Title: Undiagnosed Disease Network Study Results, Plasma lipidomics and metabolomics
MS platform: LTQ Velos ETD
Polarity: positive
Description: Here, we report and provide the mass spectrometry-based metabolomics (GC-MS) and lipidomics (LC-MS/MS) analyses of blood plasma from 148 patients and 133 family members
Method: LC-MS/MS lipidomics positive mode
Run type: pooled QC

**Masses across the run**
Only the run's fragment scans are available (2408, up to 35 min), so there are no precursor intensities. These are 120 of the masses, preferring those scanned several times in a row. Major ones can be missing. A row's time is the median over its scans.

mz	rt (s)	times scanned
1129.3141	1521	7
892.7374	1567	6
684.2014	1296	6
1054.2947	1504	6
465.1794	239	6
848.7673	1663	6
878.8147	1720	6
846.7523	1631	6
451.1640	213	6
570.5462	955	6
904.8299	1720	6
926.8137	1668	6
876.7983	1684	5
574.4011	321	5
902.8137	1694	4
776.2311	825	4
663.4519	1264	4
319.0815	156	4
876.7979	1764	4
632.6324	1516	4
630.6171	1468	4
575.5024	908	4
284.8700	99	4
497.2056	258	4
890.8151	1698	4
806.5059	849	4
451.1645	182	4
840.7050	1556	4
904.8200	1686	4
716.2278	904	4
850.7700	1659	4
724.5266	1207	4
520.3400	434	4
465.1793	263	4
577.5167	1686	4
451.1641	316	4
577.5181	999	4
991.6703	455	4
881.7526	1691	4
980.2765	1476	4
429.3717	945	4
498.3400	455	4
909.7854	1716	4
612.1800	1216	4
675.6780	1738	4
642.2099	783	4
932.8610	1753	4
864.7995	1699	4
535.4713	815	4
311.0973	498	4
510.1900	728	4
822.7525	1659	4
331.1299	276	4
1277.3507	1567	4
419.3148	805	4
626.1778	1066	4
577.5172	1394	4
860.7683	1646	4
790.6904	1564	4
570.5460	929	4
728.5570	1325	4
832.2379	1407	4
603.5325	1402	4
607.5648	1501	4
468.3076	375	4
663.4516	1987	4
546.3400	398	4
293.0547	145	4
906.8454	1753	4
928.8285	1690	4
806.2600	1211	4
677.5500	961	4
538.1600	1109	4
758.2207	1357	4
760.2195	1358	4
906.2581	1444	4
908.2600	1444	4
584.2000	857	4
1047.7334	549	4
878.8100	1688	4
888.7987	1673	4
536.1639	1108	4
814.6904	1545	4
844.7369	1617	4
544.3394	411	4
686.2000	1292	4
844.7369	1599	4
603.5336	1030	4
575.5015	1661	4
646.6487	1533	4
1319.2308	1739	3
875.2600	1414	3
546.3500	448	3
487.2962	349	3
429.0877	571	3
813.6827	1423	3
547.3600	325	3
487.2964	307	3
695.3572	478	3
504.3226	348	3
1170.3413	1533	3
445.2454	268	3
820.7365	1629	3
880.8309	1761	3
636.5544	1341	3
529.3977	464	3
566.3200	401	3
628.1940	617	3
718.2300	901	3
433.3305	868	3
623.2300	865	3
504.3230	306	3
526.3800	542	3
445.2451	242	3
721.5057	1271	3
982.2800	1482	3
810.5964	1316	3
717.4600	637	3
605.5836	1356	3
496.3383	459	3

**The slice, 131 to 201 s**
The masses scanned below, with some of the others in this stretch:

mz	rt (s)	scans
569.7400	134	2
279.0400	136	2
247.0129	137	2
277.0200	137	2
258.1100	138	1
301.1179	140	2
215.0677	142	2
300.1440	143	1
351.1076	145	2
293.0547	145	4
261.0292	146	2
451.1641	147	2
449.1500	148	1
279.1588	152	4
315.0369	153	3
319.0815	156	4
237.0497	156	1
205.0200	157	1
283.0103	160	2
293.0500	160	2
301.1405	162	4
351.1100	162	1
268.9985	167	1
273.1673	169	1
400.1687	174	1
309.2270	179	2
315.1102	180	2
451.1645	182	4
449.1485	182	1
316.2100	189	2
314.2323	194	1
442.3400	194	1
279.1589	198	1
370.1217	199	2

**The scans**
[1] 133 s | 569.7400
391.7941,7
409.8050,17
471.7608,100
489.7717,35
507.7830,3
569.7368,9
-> Reads as inorganic or metal-containing ion.

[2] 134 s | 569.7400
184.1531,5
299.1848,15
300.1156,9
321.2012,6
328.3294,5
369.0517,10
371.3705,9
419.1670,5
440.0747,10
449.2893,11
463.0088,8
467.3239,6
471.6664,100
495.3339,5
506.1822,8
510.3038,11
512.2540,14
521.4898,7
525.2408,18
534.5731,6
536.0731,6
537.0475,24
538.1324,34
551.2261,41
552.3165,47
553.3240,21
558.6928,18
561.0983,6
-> Reads as inorganic or metal-containing ion. A better scan would help confirm this.

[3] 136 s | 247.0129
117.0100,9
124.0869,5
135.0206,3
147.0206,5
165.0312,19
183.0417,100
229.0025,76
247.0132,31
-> Ion C5H13O7P2+, likely [M+H]+ of C5H12O7P2; structure open.

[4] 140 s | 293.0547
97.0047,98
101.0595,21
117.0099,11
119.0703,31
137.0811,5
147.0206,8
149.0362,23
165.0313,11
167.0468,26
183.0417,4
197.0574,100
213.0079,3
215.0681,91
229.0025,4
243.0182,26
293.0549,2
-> Reads as inorganic or metal-containing ion. A better scan would help confirm this.

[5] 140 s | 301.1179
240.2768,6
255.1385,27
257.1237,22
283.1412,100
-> The ion is C16H17N2O4+. A better scan would help confirm this. Some main peaks are unassigned, so the spectrum may be mixed.

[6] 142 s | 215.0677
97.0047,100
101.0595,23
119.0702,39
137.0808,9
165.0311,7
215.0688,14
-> Best ion formula, uncertain: C6H16O6P+. Class: Organic phosphonic acids and derivatives.
Assigned peaks:
- 97.0047 CH6O3P+
- 101.0595 C5H9O2+
- 119.0702 C5H11O3+
- 165.0311 C5H10O4P+
- 215.0688 precursor

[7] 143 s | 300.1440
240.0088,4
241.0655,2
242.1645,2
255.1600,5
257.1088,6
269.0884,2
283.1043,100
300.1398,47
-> Formula candidates: C14H22NO6+ 0.09.

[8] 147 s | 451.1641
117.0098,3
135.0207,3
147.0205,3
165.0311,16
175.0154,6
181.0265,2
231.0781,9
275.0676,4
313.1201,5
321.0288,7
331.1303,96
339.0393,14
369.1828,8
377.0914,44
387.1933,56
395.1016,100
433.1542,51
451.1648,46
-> Neutral losses: H2O to 433.1542, C4H8 to 395.1016. Formula candidates: C19H33O8P2+ 0.32.

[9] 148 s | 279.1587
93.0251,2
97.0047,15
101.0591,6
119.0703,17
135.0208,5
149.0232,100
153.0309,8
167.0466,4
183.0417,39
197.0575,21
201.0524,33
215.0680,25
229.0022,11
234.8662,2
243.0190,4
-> Best ion formula, uncertain: C16H23O4+.

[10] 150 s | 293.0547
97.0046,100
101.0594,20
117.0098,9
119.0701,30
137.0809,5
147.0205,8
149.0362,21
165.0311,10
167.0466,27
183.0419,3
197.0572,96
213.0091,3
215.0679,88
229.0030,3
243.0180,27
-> Reads as inorganic or metal-containing ion. A better scan would help confirm this.

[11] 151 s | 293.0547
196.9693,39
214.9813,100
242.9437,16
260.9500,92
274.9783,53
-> Reads as inorganic or metal-containing ion. A better scan would help confirm this.

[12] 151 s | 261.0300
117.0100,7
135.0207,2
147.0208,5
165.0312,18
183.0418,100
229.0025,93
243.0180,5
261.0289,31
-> Reads as metal adduct ion.

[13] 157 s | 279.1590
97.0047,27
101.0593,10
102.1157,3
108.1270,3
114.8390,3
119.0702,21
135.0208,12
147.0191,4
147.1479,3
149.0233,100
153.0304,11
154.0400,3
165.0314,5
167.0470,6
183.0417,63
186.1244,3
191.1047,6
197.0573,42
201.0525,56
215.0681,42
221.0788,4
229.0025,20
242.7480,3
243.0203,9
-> Best ion formula, uncertain: C16H23O4+. A better scan would help confirm this.

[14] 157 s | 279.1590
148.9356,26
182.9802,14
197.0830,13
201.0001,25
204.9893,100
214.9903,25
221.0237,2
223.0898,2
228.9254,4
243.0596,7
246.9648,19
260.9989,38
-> Best ion formula, uncertain: C16H23O4+. A better scan would help confirm this. Some main peaks are unassigned, so the spectrum may be mixed.

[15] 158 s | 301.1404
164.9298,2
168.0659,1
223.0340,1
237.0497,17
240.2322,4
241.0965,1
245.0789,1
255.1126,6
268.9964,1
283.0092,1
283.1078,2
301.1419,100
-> Best ion formula, uncertain: C16H22NaO4+. A better scan would help confirm this.

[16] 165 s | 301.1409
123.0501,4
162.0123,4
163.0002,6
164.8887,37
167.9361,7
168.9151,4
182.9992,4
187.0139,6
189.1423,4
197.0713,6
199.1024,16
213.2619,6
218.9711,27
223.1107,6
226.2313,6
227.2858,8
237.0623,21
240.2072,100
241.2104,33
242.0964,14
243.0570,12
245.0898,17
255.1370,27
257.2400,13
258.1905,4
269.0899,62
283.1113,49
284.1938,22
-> Best ion formula, uncertain: C16H22NaO4+. A better scan would help confirm this.

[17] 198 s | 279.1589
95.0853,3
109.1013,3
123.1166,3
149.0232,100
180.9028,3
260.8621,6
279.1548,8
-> [M+H]+ of C16H22O4; a weak lead is Dibutyl phthalate, CCCCOC(=O)c1ccccc1C(=O)OCCCC or something close to it. Class: Benzene and substituted derivatives.
Assigned peaks:
- 149.0232 C8H5O3+

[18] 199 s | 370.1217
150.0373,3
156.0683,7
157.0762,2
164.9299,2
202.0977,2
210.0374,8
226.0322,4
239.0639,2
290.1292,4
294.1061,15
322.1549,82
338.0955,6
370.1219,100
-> Formula candidates: C16H21FN3O4S+ 0.69; C19H20N3O3S+ 0.30. The first would be C16H20FN3O4S as [M+H]+. Assuming C16H21FN3O4S+: peaks explained: 338.0955 C15H17FN3O3S+, 322.1549 C16H21FN3O3+, 294.1061 C14H17FN3OS+, 290.1292 C15H17FN3O2+.

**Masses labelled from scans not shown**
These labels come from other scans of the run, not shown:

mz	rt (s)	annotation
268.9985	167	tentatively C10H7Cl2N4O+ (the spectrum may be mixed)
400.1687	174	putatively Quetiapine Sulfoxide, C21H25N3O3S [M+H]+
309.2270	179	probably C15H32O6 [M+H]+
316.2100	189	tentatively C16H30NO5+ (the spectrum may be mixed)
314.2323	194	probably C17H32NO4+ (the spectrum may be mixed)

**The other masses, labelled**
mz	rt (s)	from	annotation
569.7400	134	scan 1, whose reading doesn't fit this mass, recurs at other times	unassigned (perhaps background, or a peak's tail)
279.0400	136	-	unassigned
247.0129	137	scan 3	probably C5H12O7P2 [M+H]+
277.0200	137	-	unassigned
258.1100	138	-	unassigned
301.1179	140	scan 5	probably C16H17N2O4+ (the spectrum may be mixed)
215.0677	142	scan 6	tentatively C6H16O6P+
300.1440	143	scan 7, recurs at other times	unassigned (perhaps background, or a peak's tail)
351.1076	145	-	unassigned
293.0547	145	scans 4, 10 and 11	probably an inorganic or metal-containing ion
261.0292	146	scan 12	probably a metal adduct ion
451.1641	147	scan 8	unassigned
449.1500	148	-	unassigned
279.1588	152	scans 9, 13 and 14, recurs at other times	tentatively C16H23O4+ (perhaps background, or a peak's tail)
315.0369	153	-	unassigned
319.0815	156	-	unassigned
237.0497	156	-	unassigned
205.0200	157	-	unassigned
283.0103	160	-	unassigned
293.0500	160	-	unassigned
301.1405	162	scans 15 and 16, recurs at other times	tentatively C16H22NaO4+ (perhaps background, or a peak's tail)
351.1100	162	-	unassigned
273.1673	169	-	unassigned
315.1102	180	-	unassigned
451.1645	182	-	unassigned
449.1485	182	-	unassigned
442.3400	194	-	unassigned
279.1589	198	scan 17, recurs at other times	tentatively Dibutyl phthalate or an isomer, C16H22O4 [M+H]+, usually a lab contaminant (perhaps background, or a peak's tail)
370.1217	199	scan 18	unassigned